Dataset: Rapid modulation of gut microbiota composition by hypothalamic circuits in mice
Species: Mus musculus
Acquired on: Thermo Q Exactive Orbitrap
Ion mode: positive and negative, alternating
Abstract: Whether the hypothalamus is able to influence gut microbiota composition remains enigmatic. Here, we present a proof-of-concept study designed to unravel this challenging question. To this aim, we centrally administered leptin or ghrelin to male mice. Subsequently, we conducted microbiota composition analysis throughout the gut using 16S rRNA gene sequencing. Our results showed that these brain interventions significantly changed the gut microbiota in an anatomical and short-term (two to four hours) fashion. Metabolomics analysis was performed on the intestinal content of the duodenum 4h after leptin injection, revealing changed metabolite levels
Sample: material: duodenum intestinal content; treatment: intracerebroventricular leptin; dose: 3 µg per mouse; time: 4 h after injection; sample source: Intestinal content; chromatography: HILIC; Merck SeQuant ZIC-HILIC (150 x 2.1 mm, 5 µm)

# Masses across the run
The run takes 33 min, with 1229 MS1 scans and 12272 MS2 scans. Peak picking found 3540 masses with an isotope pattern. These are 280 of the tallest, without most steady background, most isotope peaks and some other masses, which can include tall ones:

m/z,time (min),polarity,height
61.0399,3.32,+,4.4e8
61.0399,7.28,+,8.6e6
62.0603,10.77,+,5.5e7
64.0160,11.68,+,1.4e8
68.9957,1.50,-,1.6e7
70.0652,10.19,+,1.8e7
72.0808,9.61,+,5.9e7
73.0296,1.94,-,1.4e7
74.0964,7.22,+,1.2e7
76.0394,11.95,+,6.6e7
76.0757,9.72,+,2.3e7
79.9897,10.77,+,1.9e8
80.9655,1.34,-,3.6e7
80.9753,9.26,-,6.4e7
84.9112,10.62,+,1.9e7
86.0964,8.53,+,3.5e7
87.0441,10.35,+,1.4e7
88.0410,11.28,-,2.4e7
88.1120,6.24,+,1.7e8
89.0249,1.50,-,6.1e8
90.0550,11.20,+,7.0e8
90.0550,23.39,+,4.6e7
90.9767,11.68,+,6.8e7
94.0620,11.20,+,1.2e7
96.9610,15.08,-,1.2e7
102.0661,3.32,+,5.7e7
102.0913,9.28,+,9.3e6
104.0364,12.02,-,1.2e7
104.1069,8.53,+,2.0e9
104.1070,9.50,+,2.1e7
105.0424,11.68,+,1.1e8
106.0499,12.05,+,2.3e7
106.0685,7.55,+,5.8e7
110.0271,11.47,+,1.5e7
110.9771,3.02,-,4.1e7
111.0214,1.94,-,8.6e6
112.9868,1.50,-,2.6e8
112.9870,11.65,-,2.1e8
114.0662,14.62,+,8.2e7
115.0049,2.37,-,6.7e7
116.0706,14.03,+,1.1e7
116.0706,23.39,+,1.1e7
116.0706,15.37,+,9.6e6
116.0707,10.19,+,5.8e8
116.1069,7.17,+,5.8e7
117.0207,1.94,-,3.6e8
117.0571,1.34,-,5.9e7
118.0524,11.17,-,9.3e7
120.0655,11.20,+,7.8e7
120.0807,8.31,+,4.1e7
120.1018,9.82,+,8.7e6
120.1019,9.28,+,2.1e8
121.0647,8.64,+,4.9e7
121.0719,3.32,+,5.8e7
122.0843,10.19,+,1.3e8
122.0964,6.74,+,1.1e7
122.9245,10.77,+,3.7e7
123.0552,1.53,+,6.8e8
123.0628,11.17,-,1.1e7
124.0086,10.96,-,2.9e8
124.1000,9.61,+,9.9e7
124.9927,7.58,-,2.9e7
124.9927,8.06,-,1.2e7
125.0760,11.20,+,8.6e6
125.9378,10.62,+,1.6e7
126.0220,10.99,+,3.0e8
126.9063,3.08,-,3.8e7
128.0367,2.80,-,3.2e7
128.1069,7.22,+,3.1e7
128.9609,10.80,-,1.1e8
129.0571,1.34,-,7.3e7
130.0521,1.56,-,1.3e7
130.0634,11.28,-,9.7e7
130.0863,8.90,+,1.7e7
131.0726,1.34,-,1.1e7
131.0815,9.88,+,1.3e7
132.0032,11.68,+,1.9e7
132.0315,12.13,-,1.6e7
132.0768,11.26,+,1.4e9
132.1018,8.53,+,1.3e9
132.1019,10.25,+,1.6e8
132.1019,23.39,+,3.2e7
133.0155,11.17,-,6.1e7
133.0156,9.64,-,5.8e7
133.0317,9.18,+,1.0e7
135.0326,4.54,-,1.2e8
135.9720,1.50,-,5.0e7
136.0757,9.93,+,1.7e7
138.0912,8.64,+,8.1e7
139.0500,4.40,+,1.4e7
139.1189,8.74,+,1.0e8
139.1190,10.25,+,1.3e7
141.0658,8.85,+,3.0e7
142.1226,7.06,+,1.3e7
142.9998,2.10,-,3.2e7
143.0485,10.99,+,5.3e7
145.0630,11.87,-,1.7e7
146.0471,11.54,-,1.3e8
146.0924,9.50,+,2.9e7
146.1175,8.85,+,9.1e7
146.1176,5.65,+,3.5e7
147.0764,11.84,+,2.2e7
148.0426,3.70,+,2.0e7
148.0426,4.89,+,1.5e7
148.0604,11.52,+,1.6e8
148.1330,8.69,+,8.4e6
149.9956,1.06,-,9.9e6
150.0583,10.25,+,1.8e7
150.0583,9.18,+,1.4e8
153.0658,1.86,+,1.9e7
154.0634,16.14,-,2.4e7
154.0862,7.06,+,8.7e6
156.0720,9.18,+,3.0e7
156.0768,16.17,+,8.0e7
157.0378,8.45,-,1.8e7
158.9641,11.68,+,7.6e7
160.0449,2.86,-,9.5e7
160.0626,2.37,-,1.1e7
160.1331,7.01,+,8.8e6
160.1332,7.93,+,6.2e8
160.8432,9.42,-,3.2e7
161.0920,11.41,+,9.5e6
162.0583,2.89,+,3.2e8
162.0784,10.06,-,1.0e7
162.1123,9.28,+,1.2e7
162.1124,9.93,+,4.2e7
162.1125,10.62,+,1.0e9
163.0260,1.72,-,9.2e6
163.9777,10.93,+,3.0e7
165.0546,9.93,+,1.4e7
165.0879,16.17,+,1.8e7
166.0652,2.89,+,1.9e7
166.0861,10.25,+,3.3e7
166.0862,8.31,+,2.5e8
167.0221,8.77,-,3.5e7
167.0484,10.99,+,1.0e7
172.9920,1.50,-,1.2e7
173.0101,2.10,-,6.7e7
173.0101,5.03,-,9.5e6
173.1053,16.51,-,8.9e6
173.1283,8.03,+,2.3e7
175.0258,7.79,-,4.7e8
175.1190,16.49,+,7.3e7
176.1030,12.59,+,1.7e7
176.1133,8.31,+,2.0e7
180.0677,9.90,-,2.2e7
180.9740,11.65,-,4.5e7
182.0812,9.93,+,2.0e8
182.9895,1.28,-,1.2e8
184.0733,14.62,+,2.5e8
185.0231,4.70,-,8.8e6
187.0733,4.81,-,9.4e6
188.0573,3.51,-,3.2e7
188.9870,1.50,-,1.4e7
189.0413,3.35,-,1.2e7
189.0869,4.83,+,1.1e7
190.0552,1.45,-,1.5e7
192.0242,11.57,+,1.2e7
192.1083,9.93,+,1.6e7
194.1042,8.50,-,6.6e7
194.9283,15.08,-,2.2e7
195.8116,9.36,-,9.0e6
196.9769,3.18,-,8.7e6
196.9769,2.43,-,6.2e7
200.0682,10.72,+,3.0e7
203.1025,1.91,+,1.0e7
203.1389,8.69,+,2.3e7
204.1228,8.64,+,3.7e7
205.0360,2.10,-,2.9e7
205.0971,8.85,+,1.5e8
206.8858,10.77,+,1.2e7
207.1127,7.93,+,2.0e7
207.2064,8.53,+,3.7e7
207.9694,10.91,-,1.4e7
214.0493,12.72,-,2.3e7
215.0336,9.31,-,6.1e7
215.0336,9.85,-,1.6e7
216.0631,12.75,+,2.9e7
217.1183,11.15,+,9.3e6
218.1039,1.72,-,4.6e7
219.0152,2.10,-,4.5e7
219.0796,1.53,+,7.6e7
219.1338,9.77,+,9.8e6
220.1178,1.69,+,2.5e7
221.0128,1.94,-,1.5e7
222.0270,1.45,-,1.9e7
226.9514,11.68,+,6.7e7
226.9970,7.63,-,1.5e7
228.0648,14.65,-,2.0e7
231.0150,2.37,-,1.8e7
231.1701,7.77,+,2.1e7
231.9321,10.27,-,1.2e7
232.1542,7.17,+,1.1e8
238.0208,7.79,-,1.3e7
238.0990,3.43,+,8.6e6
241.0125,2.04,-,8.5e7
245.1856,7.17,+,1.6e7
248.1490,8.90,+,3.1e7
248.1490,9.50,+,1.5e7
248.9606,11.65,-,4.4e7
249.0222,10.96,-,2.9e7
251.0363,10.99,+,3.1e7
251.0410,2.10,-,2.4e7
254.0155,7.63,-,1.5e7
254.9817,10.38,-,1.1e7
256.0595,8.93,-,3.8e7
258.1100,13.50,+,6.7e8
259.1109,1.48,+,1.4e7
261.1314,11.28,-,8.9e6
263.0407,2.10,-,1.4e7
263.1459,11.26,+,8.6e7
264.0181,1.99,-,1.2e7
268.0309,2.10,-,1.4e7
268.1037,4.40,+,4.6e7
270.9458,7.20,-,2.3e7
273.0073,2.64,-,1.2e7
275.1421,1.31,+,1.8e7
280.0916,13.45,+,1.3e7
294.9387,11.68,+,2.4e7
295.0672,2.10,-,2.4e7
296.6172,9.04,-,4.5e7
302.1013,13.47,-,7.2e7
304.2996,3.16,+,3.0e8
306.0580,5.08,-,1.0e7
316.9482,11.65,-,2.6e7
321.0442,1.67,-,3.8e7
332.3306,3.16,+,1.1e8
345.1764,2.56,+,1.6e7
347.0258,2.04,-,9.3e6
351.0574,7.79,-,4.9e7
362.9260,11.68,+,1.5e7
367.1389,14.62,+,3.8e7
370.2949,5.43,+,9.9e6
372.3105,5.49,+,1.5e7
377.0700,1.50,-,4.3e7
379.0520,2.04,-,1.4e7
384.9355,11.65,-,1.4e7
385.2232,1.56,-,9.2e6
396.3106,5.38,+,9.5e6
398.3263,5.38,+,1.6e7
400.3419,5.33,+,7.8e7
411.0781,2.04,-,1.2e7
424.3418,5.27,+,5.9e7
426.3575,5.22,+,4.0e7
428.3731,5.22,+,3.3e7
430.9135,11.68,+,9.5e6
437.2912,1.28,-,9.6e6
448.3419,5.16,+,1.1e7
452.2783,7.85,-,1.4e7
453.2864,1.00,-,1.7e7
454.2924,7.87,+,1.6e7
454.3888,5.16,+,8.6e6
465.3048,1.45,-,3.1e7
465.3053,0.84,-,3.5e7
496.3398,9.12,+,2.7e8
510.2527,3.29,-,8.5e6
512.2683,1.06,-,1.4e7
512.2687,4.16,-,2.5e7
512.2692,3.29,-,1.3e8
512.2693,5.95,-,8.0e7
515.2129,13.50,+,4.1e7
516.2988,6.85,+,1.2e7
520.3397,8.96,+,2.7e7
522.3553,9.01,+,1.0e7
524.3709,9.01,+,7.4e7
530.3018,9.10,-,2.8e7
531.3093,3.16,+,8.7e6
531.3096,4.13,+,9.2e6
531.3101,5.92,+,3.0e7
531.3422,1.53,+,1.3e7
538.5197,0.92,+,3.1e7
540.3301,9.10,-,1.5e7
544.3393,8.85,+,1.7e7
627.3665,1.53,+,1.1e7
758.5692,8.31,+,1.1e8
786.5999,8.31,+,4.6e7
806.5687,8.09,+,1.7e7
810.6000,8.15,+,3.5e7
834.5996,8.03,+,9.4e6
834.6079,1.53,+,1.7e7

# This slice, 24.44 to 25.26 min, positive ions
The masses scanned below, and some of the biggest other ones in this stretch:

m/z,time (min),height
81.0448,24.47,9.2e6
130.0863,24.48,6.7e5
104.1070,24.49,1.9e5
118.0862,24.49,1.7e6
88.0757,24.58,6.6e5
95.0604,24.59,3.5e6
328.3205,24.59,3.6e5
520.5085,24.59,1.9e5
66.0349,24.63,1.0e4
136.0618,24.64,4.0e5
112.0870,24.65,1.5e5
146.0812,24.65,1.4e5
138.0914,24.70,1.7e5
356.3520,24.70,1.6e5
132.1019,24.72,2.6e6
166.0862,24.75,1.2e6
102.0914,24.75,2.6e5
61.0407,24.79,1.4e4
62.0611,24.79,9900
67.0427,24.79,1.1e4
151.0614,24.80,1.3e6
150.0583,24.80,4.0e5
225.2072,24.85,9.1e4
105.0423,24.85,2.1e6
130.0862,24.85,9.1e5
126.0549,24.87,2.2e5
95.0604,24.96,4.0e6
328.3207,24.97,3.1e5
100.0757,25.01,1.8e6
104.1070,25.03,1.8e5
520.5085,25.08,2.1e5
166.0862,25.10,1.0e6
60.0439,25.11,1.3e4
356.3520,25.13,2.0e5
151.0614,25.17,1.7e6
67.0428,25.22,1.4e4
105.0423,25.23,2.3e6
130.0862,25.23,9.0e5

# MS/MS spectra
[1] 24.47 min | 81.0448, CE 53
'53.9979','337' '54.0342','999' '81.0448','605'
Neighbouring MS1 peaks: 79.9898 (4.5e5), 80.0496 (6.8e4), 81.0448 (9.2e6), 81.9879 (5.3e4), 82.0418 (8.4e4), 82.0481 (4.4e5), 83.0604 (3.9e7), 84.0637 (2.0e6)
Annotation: Likely formula C4H4N2 ([M+H]+, ion C4H5N2+).
Assigned peaks:
- 54.0342 = C3H4N+ (loss of HCN)
- 81.0448 = C4H5N2+ (precursor)

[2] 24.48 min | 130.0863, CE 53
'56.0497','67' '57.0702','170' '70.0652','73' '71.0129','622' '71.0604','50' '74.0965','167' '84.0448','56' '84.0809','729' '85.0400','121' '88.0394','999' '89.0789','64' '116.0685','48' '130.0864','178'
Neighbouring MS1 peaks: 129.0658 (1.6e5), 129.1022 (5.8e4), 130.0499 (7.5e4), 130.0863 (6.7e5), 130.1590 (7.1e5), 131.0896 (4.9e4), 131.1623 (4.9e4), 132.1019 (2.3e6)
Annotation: Likely formula C6H11NO2 ([M+H]+, ion C6H12NO2+). Likely class: Carboxylic acids and derivatives.
Assigned peaks:
- 56.0497 = C3H6N+ (loss of C3H6O2)
- 57.0702 = C4H9+ (loss of C2H3NO2)
- 70.0652 = C4H8N+ (loss of C2H4O2)
- 71.0129 = C3H3O2+ (loss of C3H9N)
- 74.0965 = C4H12N+ (loss of C2O2)
- 84.0448 = C4H6NO+ (loss of C2H6O)
- 84.0809 = C5H10N+ (loss of CH2O2)
- 88.0394 = C3H6NO2+ (loss of C3H6)
- 130.0864 = C6H12NO2+ (precursor)
Chance of each structure for C6H11NO2 [M+H]+:
- 0.33 Pipecolic acid, O=C(O)C1CCCCN1
- 0.04 2-iminohexanoic acid, CCCCC(=N)C(=O)O
- 0.63 none of these

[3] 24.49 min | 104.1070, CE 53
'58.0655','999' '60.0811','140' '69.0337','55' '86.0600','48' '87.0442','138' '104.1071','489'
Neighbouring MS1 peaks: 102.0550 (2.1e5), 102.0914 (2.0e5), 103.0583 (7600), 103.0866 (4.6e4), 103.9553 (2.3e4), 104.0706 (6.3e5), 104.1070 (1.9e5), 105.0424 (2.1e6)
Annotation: Ion formula C5H14NO+; adduct and structure open. Likely class: Organonitrogen compounds.
Assigned peaks:
- 58.0655 = C3H8N+ (loss of C2H6O)
- 60.0811 = C3H10N+ (loss of C2H4O)
- 104.1071 = C5H14NO+ (precursor)

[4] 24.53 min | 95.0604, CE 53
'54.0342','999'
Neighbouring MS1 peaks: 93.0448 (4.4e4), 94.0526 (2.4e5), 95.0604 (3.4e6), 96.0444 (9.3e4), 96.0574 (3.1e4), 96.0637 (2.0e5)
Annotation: Ion formula C5H7N2+; adduct and structure open.
Assigned peaks:
- 54.0342 = C3H4N+ (loss of C2H3N)

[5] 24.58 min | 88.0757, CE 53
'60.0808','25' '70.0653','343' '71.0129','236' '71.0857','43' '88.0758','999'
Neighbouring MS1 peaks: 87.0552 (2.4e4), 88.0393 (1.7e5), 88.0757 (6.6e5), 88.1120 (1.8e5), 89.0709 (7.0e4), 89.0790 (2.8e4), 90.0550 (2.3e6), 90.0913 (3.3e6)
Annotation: Likely formula C4H9NO ([M+H]+, ion C4H10NO+).
Assigned peaks:
- 60.0808 = C3H10N+ (loss of CO)
- 70.0653 = C4H8N+ (loss of H2O)
- 88.0758 = C4H10NO+ (precursor)
Chance of each structure for C4H9NO [M+H]+:
- 0.10 2-(1-Aziridinyl)ethanol, OCCN1CC1
- 0.05 Morpholine, C1COCCN1
- 0.04 pyrrolidin-3-ol, OC1CCNC1
- 0.81 none of these

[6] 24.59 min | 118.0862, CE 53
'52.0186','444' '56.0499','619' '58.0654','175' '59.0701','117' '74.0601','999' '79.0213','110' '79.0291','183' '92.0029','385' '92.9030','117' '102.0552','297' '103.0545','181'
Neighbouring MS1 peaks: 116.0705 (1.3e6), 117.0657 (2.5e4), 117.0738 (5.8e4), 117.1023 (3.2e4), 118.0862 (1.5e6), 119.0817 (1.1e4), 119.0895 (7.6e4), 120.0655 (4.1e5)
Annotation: Ion formula C5H12NO2+; adduct and structure open.
Assigned peaks:
- 52.0186 = C3H2N+
- 56.0499 = C3H6N+ (loss of C2H6O2)
- 58.0654 = C3H8N+ (loss of C2H4O2)
- 74.0601 = C3H8NO+ (loss of C2H4O)
- 102.0552 = C4H8NO2+ (loss of CH4)

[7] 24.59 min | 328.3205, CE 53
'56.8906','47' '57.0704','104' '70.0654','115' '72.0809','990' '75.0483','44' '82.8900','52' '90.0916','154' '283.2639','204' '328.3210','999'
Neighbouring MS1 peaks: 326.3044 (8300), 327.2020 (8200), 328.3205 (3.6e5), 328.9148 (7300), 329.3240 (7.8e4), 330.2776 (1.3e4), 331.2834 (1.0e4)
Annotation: Likely formula C20H41NO2 ([M+H]+, ion C20H42NO2+). Likely class: Fatty Acyls.
Assigned peaks:
- 57.0704 = C4H9+
- 70.0654 = C4H8N+
- 72.0809 = C4H10N+
- 90.0916 = C4H12NO+
- 283.2639 = C18H35O2+ (loss of C2H7N)
- 328.3210 = C20H42NO2+ (precursor)
Chance of each structure for C20H41NO2 [M+H]+:
- 0.16 2-(dimethylamino)ethyl hexadecanoate, CCCCCCCCCCCCCCCC(=O)OCCN(C)C
- 0.09 1-(dimethylamino)ethyl hexadecanoate, CCCCCCCCCCCCCCCC(=O)OC(C)N(C)C
- 0.75 none of these

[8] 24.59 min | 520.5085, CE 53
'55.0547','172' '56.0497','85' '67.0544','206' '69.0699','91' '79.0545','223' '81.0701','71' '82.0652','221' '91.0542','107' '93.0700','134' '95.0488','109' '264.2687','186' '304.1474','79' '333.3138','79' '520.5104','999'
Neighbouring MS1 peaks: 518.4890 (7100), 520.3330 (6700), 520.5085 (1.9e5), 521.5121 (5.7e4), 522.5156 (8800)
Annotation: Level 3: Cer 18:1;O2/16:0 | C34H67NO3 | [M+H-H2O]+.
Assigned peaks:
- 55.0547 = C4H7+
- 56.0497 = C3H6N+
- 67.0544 = C5H7+
- 69.0699 = C5H9+
- 79.0545 = C6H7+
- 81.0701 = C6H9+
- 82.0652 = C5H8N+
- 91.0542 = C7H7+
- 93.0700 = C7H9+
- 95.0488 = C6H7O+
- 264.2687 = C18H34N+
- 520.5104 = C34H66NO2+ (precursor)

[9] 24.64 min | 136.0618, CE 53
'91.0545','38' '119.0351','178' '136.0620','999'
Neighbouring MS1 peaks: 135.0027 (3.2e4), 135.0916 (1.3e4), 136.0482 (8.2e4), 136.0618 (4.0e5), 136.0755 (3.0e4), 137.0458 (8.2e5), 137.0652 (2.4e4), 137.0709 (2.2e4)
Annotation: Ion formula C5H6N5+; adduct and structure open.
Assigned peaks:
- 119.0351 = C5H3N4+ (loss of NH3)
- 136.0620 = C5H6N5+ (precursor)

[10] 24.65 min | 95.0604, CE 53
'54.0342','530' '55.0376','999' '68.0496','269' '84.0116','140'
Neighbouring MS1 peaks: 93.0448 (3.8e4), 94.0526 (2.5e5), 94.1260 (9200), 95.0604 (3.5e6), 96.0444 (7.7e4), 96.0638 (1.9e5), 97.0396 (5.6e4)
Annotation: Ion formula C5H7N2+; adduct and structure open. Some main peaks are unassigned, so the spectrum may be mixed.

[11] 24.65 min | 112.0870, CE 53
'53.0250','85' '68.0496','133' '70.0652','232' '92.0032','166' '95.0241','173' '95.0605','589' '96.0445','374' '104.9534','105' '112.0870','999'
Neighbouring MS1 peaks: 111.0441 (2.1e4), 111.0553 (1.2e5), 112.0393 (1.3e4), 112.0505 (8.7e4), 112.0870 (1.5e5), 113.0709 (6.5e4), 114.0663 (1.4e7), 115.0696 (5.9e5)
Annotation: Likely formula C5H9N3 ([M+H]+, ion C5H10N3+).
Assigned peaks:
- 68.0496 = C4H6N+ (loss of CH4N2)
- 70.0652 = C4H8N+ (loss of CH2N2)
- 95.0605 = C5H7N2+ (loss of NH3)
- 112.0870 = C5H10N3+ (precursor)
Chance of each structure for C5H9N3 [M+H]+:
- 0.14 2,5-dihydropyrrole-1-carboximidamide, N=C(N)N1CC=CC1
- 0.06 5-imino-3,4-dihydro-2H-pyridin-6-amine, N=C1CCCN=C1N
- 0.80 none of these

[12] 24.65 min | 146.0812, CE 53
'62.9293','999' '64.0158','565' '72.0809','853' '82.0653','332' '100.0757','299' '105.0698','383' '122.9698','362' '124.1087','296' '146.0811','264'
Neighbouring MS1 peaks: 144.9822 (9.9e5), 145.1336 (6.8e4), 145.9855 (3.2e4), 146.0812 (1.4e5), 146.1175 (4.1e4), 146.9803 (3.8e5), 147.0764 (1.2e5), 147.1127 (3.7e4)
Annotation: Likely formula C6H11NO3 ([M+H]+, ion C6H12NO3+). Likely class: Carboxylic acids and derivatives. The spectrum may be mixed.
Assigned peaks:
- 72.0809 = C4H10N+ (loss of C2H2O3)
- 82.0653 = C5H8N+ (loss of CH2O2 + H2O)
- 100.0757 = C5H10NO+ (loss of CH2O2)
- 146.0811 = C6H12NO3+ (precursor)
Chance of each structure for C6H11NO3 [M+H]+:
- 0.07 O=C(O)C1CCC(O)CN1
- 0.05 3-amino-4-methyl-2-oxopentanoic acid, CC(C)C(N)C(=O)C(=O)O
- 0.05 2-formamido-3-methylbutanoic acid, CC(C)C(NC=O)C(=O)O
- 0.83 none of these

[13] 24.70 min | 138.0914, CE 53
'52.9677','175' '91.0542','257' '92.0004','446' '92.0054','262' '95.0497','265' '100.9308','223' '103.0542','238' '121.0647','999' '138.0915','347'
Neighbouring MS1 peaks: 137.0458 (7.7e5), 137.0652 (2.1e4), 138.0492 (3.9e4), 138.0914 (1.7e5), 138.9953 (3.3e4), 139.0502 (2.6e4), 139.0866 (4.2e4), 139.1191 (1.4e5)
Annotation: Ion formula C8H12NO+; adduct and structure open.
Assigned peaks:
- 91.0542 = C7H7+ (loss of CH5NO)
- 95.0497 = C6H7O+ (loss of C2H5N)
- 103.0542 = C8H7+ (loss of H2O + NH3)
- 121.0647 = C8H9O+ (loss of NH3)
- 138.0915 = C8H12NO+ (precursor)

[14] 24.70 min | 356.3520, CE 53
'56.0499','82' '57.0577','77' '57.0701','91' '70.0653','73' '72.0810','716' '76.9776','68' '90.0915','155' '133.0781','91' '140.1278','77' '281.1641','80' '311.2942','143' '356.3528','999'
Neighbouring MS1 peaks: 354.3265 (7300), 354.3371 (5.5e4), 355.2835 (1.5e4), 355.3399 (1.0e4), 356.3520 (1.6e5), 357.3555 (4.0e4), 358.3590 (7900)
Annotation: Likely formula C22H45NO2 ([M+H]+, ion C22H46NO2+). Likely class: Fatty Acyls.
Assigned peaks:
- 56.0499 = C3H6N+
- 57.0701 = C4H9+
- 70.0653 = C4H8N+
- 72.0810 = C4H10N+
- 90.0915 = C4H12NO+
- 311.2942 = C20H39O2+ (loss of C2H7N)
- 356.3528 = C22H46NO2+ (precursor)
Chance of each structure for C22H45NO2 [M+H]+:
- 0.28 2-(dimethylamino)ethyl octadecanoate, CCCCCCCCCCCCCCCCCC(=O)OCCN(C)C
- 0.04 1-(dimethylamino)ethyl octadecanoate, CCCCCCCCCCCCCCCCCC(=O)OC(C)N(C)C
- 0.68 none of these

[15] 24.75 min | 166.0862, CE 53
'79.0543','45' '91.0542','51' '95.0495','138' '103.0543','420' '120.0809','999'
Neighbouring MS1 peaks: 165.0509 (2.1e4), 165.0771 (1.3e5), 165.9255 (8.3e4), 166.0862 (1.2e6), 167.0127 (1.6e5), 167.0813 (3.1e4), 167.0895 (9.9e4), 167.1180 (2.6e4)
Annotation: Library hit: Phenylalanine; C9H11NO2; [M+H]+; c1(CC(N)C(=O)O)ccccc1. (Carboxylic acids and derivatives).
Assigned peaks:
- 79.0543 = C6H7+ (loss of C3H5NO2)
- 91.0542 = C7H7+ benzyl/tropylium
- 95.0495 = C6H7O+ (loss of C3H5NO)
- 103.0543 = C8H7+ (loss of CH5NO2)
- 120.0809 = C8H10N+ phenylalanine immonium

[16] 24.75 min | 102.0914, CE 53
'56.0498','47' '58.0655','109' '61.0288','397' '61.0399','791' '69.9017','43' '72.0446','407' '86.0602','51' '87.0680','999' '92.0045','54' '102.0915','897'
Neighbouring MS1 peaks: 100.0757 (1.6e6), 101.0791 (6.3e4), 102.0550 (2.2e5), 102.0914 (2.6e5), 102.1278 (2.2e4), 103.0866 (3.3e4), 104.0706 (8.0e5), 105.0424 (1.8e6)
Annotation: Ion formula C5H12NO+; adduct and structure open.
Assigned peaks:
- 56.0498 = C3H6N+ (loss of C2H6O)
- 58.0655 = C3H8N+ (loss of C2H4O)
- 72.0446 = C3H6NO+ (loss of C2H6)
- 86.0602 = C4H8NO+ (loss of CH4)
- 102.0915 = C5H12NO+ (precursor)

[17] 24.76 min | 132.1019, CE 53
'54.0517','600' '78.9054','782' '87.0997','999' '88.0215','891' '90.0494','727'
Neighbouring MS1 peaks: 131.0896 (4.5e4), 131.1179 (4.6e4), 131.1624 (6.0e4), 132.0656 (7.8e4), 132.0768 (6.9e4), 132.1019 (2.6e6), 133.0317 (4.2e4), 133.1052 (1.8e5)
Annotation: Ion formula C6H14NO2+; adduct and structure open. Some main peaks are unassigned, so the spectrum may be mixed.

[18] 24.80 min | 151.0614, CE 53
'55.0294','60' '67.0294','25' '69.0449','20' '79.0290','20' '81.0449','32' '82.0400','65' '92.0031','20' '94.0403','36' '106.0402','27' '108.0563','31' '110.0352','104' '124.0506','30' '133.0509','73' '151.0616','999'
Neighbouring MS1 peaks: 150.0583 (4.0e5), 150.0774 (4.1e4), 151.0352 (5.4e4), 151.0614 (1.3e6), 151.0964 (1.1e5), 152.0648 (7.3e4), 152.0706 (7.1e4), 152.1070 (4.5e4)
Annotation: Ion formula C6H7N4O+; adduct and structure open. Likely class: Imidazopyrimidines.
Assigned peaks:
- 55.0294 = C2H3N2+ (loss of C4H4N2O)
- 67.0294 = C3H3N2+ (loss of C3H4N2O)
- 69.0449 = C3H5N2+ (loss of C3H2N2O)
- 79.0290 = C4H3N2+ (loss of C2H4N2O)
- 81.0449 = C4H5N2+ (loss of C2H2N2O)
- 82.0400 = C3H4N3+ (loss of C3H3NO)
- 94.0403 = C4H4N3+ (loss of C2H3NO)
- 106.0402 = C5H4N3+ (loss of CH3NO)
- 108.0563 = C5H6N3+ (loss of HNCO)
- 110.0352 = C4H4N3O+ (loss of C2H3N)
- 124.0506 = C5H6N3O+ (loss of HCN)
- 133.0509 = C6H5N4+ (loss of H2O)
- 151.0616 = C6H7N4O+ (precursor)

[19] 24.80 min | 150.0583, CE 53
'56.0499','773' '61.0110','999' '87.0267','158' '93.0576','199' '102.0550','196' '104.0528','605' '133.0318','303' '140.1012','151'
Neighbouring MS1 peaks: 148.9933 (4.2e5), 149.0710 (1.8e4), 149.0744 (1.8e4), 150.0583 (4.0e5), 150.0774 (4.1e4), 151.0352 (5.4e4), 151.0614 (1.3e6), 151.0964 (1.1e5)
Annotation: [M+H]+ of Methionine (C5H11NO2S); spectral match. CSCCC(N)C(=O)O. (Organic acids and derivatives / Carboxylic acids and derivatives).
Assigned peaks:
- 56.0499 = C3H6N+ (loss of C2H6O2S)
- 61.0110 = C2H5S+ (loss of C3H7NO2)
- 87.0267 = C4H7S+ (loss of CH5NO2)
- 102.0550 = C4H8NO2+ (loss of CH4S)
- 104.0528 = C4H10NS+ (loss of CH2O2)
- 133.0318 = C5H9O2S+ (loss of NH3)

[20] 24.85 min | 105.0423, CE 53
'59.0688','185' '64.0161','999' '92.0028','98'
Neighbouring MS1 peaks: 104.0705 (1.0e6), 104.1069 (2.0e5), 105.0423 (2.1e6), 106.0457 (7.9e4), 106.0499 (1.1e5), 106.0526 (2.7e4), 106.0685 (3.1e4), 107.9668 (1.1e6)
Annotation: Ion formula C4H6N2Na+; adduct and structure open. This ion alone may not settle the call.
Assigned peaks:
- 64.0161 = C2H3NNa+ (loss of C2H3N)

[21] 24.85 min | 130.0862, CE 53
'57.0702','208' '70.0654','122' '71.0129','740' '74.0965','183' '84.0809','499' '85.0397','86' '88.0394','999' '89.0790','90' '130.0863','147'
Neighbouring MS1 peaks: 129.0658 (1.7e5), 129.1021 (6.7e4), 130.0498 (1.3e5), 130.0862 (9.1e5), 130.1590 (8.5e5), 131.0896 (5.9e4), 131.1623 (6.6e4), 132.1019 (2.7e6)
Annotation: Likely formula C6H11NO2 ([M+H]+, ion C6H12NO2+). Likely class: Carboxylic acids and derivatives.
Assigned peaks:
- 57.0702 = C4H9+ (loss of C2H3NO2)
- 70.0654 = C4H8N+ (loss of C2H4O2)
- 71.0129 = C3H3O2+ (loss of C3H9N)
- 74.0965 = C4H12N+ (loss of C2O2)
- 84.0809 = C5H10N+ (loss of CH2O2)
- 88.0394 = C3H6NO2+ (loss of C3H6)
- 130.0863 = C6H12NO2+ (precursor)
Chance of each structure for C6H11NO2 [M+H]+:
- 0.33 Pipecolic acid, O=C(O)C1CCCCN1
- 0.04 2-iminohexanoic acid, CCCCC(=N)C(=O)O
- 0.63 none of these

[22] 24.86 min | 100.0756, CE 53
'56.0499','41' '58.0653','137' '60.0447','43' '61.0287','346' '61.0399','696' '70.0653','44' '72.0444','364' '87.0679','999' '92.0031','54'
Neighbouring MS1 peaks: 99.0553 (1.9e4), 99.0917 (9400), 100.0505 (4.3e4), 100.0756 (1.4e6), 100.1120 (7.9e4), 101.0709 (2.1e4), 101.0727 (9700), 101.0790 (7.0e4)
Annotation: Ion formula C5H10NO+; adduct and structure open.
Assigned peaks:
- 56.0499 = C3H6N+ (loss of C2H4O)
- 58.0653 = C3H8N+ (loss of C2H2O)
- 60.0447 = C2H6NO+ (loss of C3H4)
- 70.0653 = C4H8N+ (loss of CH2O)
- 72.0444 = C3H6NO+ (loss of C2H4)

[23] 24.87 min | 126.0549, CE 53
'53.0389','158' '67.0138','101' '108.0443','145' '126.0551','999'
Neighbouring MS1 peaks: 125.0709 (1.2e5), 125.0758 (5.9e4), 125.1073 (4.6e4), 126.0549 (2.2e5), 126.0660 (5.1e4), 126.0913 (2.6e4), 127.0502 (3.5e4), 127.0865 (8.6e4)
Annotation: Ion formula C6H8NO2+; adduct and structure open.
Assigned peaks:
- 53.0389 = C4H5+ (loss of C2H3NO2)
- 108.0443 = C6H6NO+ (loss of H2O)
- 126.0551 = C6H8NO2+ (precursor)
Chance of each structure for C6H7NO2 [M+H]+:
- 0.06 5-hydroxy-2-methyl-1H-pyridin-4-one, Cc1cc(=O)c(O)c[nH]1
- 0.04 2-hydroxy-2,5-dihydropyridine-3-carbaldehyde, O=CC1=CCC=NC1O
- 0.03 4-hydroxy-6-methyl-1H-pyridin-2-one, Cc1cc(O)cc(=O)[nH]1
- 0.87 none of these

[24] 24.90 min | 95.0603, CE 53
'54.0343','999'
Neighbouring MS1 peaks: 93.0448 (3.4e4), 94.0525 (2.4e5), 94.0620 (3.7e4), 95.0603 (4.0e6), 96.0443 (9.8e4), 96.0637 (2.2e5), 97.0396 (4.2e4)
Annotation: Ion formula C5H7N2+; adduct and structure open.
Assigned peaks:
- 54.0343 = C3H4N+ (loss of C2H3N)

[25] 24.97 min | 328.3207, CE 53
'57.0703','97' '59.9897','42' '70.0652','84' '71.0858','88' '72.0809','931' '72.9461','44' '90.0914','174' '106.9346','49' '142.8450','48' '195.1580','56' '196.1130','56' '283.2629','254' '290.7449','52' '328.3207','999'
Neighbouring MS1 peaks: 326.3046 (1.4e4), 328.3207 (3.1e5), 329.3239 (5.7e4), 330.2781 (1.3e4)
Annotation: Likely formula C20H41NO2 ([M+H]+, ion C20H42NO2+). Likely class: Fatty Acyls.
Assigned peaks:
- 57.0703 = C4H9+
- 70.0652 = C4H8N+
- 71.0858 = C5H11+
- 72.0809 = C4H10N+
- 90.0914 = C4H12NO+
- 283.2629 = C18H35O2+ (loss of C2H7N)
- 328.3207 = C20H42NO2+ (precursor)
Chance of each structure for C20H41NO2 [M+H]+:
- 0.16 2-(dimethylamino)ethyl hexadecanoate, CCCCCCCCCCCCCCCC(=O)OCCN(C)C
- 0.09 1-(dimethylamino)ethyl hexadecanoate, CCCCCCCCCCCCCCCC(=O)OC(C)N(C)C
- 0.75 none of these

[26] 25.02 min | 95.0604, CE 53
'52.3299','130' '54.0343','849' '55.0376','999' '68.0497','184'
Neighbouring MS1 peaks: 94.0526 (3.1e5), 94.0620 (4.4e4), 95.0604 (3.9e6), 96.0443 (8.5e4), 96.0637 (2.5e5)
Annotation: Ion formula C5H7N2+; adduct and structure open. Some main peaks are unassigned, so the spectrum may be mixed.

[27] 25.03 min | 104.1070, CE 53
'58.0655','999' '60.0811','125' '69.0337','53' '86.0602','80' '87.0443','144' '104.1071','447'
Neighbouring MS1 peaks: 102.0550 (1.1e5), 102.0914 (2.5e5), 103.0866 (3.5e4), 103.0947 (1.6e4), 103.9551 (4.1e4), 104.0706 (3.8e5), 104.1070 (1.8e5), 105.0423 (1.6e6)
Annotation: Ion formula C5H14NO+; adduct and structure open. Likely class: Organonitrogen compounds.
Assigned peaks:
- 58.0655 = C3H8N+ (loss of C2H6O)
- 60.0811 = C3H10N+ (loss of C2H4O)
- 104.1071 = C5H14NO+ (precursor)

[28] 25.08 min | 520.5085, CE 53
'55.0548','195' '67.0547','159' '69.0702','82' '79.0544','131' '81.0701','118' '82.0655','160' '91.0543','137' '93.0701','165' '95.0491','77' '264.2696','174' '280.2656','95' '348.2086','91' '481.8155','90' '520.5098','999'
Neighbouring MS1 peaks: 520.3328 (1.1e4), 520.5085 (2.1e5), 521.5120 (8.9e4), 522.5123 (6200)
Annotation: ceramide; Cer 18:1;O2/16:0; C34H67NO3; [M+H-H2O]+.
Assigned peaks:
- 55.0548 = C4H7+
- 67.0547 = C5H7+
- 69.0702 = C5H9+
- 79.0544 = C6H7+
- 81.0701 = C6H9+
- 82.0655 = C5H8N+
- 91.0543 = C7H7+
- 93.0701 = C7H9+
- 95.0491 = C6H7O+
- 264.2696 = C18H34N+
- 520.5098 = C34H66NO2+ (precursor)

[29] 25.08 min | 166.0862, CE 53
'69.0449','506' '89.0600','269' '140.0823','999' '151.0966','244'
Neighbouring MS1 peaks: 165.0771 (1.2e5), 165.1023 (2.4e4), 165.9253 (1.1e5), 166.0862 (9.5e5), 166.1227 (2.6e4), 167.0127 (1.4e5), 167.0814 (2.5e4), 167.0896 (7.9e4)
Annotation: Best ion formula, uncertain: C9H12NO2+.

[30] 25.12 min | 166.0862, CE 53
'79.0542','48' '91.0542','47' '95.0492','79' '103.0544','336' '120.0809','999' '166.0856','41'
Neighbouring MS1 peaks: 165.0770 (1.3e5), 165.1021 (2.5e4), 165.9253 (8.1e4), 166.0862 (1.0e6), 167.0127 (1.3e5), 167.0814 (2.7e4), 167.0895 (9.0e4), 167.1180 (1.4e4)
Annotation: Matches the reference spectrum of Phenylalanine. Formula C9H11NO2, ion [M+H]+, structure NC(Cc1ccccc1)C(=O)O. Compound class: Organic acids and derivatives > Carboxylic acids and derivatives.
Assigned peaks:
- 79.0542 = C6H7+ (loss of C3H5NO2)
- 91.0542 = C7H7+ benzyl/tropylium
- 95.0492 = C6H7O+ (loss of C3H5NO)
- 103.0544 = C8H7+ (loss of CH5NO2)
- 120.0809 = C8H10N+ phenylalanine immonium
- 166.0856 = C9H12NO2+ (precursor)

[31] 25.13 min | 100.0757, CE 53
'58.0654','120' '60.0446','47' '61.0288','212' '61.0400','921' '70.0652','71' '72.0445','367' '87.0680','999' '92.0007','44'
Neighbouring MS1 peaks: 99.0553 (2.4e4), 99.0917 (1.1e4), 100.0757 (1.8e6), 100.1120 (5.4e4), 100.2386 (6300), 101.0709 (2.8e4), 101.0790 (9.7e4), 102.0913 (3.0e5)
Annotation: Ion formula C5H10NO+; adduct and structure open.
Assigned peaks:
- 58.0654 = C3H8N+ (loss of C2H2O)
- 60.0446 = C2H6NO+ (loss of C3H4)
- 70.0652 = C4H8N+ (loss of CH2O)
- 72.0445 = C3H6NO+ (loss of C2H4)

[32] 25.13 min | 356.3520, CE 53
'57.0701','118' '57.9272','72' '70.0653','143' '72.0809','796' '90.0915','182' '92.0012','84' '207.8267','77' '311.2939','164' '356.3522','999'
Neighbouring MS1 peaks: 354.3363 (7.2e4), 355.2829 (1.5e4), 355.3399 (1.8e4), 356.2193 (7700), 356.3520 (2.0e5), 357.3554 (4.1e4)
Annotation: Likely formula C22H45NO2 ([M+H]+, ion C22H46NO2+). Likely class: Fatty Acyls.
Assigned peaks:
- 57.0701 = C4H9+
- 70.0653 = C4H8N+
- 72.0809 = C4H10N+
- 90.0915 = C4H12NO+
- 311.2939 = C20H39O2+ (loss of C2H7N)
- 356.3522 = C22H46NO2+ (precursor)
Chance of each structure for C22H45NO2 [M+H]+:
- 0.28 2-(dimethylamino)ethyl octadecanoate, CCCCCCCCCCCCCCCCCC(=O)OCCN(C)C
- 0.04 1-(dimethylamino)ethyl octadecanoate, CCCCCCCCCCCCCCCCCC(=O)OC(C)N(C)C
- 0.68 none of these

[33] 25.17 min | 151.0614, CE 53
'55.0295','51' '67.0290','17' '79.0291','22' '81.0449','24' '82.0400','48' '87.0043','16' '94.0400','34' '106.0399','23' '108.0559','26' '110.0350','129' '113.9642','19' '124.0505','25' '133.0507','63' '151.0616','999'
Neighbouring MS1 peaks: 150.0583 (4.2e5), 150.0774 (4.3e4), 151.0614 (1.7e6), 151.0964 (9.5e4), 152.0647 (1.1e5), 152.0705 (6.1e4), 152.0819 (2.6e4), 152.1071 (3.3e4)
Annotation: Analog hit: Hypoxanthine | O=c1[nH]cnc2[nH]cnc12 | [M+H]+ | delta +14.0157 | +CH2. Ion C6H7N4O+, neutral C6H6N4O. The formula is firmer than the structure.
Assigned peaks:
- 55.0295 = C2H3N2+ (loss of C4H4N2O)
- 67.0290 = C3H3N2+ (loss of C3H4N2O)
- 79.0291 = C4H3N2+ (loss of C2H4N2O)
- 81.0449 = C4H5N2+ (loss of C2H2N2O)
- 82.0400 = C3H4N3+ (loss of C3H3NO)
- 94.0400 = C4H4N3+ (loss of C2H3NO)
- 106.0399 = C5H4N3+ (loss of CH3NO)
- 108.0559 = C5H6N3+ (loss of HNCO)
- 110.0350 = C4H4N3O+ (loss of C2H3N)
- 124.0505 = C5H6N3O+ (loss of HCN)
- 133.0507 = C6H5N4+ (loss of H2O)
- 151.0616 = C6H7N4O+ (precursor)

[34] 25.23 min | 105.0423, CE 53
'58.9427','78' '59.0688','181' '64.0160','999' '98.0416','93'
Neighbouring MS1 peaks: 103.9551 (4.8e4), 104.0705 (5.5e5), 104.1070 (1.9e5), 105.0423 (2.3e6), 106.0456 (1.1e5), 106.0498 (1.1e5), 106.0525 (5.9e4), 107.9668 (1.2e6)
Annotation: Ion formula C4H6N2Na+; adduct and structure open. This ion alone may not settle the call.
Assigned peaks:
- 64.0160 = C2H3NNa+ (loss of C2H3N)

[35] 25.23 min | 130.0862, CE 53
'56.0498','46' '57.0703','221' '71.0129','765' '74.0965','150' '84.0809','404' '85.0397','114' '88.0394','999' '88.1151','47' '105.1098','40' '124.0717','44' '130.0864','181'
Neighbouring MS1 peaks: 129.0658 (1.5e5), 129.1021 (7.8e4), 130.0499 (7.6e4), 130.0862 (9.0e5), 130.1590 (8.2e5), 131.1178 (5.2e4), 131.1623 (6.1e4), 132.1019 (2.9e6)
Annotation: Likely formula C6H11NO2 ([M+H]+, ion C6H12NO2+).
Assigned peaks:
- 56.0498 = C3H6N+ (loss of C3H6O2)
- 57.0703 = C4H9+ (loss of C2H3NO2)
- 71.0129 = C3H3O2+ (loss of C3H9N)
- 74.0965 = C4H12N+ (loss of C2O2)
- 84.0809 = C5H10N+ (loss of CH2O2)
- 88.0394 = C3H6NO2+ (loss of C3H6)
- 130.0864 = C6H12NO2+ (precursor)
Chance of each structure for C6H11NO2 [M+H]+:
- 0.09 CC(C)NC(=O)C=CO (in silico)
- 0.03 3-propoxyprop-2-enamide, CCCOC=CC(N)=O
- 0.03 3-hydroxy-N-propylprop-2-enamide, CCCNC(=O)C=CO
- 0.85 none of these

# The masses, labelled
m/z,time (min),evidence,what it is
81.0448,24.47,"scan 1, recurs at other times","probably C4H4N2 [M+H]+ (perhaps background, or a peak's tail)"
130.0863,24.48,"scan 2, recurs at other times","probably C6H11NO2 [M+H]+ (perhaps background, or a peak's tail)"
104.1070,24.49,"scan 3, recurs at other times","C5H14NO+ (perhaps background, or a peak's tail)"
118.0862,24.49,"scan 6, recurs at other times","C5H12NO2+ (perhaps background, or a peak's tail)"
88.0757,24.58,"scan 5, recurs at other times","probably C4H9NO [M+H]+ (perhaps background, or a peak's tail)"
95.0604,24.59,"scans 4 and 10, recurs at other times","C5H7N2+ (perhaps background, or a peak's tail)"
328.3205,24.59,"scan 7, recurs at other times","probably C20H41NO2 [M+H]+ (perhaps background, or a peak's tail)"
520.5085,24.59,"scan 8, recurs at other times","Cer 18:1;O2/16:0, C34H67NO3 [M+H-H2O]+ (perhaps background, or a peak's tail)"
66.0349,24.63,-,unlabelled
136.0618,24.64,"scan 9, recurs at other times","C5H6N5+ (perhaps background, or a peak's tail)"
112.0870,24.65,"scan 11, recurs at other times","probably C5H9N3 [M+H]+ (perhaps background, or a peak's tail)"
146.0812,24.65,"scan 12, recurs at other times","probably C6H11NO3 [M+H]+ (the spectrum may be mixed) (perhaps background, or a peak's tail)"
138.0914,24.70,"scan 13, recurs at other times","C8H12NO+ (perhaps background, or a peak's tail)"
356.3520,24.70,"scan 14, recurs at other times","probably C22H45NO2 [M+H]+ (perhaps background, or a peak's tail)"
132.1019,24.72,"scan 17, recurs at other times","probably C6H14NO2+ (the spectrum may be mixed) (perhaps background, or a peak's tail)"
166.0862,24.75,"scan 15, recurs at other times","putatively Phenylalanine, C9H11NO2 [M+H]+ (perhaps background, or a peak's tail)"
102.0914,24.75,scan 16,C5H12NO+
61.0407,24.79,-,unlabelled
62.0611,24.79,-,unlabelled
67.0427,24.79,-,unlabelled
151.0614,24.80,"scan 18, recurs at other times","C6H7N4O+ (perhaps background, or a peak's tail)"
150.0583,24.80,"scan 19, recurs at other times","putatively Methionine, C5H11NO2S [M+H]+ (perhaps background, or a peak's tail)"
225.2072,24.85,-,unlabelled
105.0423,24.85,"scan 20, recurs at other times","probably C4H6N2Na+ (perhaps background, or a peak's tail)"
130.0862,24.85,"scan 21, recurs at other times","probably C6H11NO2 [M+H]+ (perhaps background, or a peak's tail)"
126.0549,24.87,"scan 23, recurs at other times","C6H8NO2+ (perhaps background, or a peak's tail)"
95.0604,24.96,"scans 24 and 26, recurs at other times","C5H7N2+ (perhaps background, or a peak's tail)"
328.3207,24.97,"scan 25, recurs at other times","probably C20H41NO2 [M+H]+ (perhaps background, or a peak's tail)"
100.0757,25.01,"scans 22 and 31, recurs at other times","C5H10NO+ (perhaps background, or a peak's tail)"
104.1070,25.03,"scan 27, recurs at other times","C5H14NO+ (perhaps background, or a peak's tail)"
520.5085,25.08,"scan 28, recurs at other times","Cer 18:1;O2/16:0, C34H67NO3 [M+H-H2O]+ (perhaps background, or a peak's tail)"
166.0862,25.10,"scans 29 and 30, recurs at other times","putatively Phenylalanine, C9H11NO2 [M+H]+ (perhaps background, or a peak's tail)"
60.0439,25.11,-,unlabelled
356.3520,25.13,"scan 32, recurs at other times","probably C22H45NO2 [M+H]+ (perhaps background, or a peak's tail)"
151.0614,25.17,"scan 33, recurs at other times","probably C6H6N4O [M+H]+ (perhaps background, or a peak's tail)"
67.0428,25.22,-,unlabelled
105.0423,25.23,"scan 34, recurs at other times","probably C4H6N2Na+ (perhaps background, or a peak's tail)"
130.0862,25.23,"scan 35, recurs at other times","probably C6H11NO2 [M+H]+ (perhaps background, or a peak's tail)"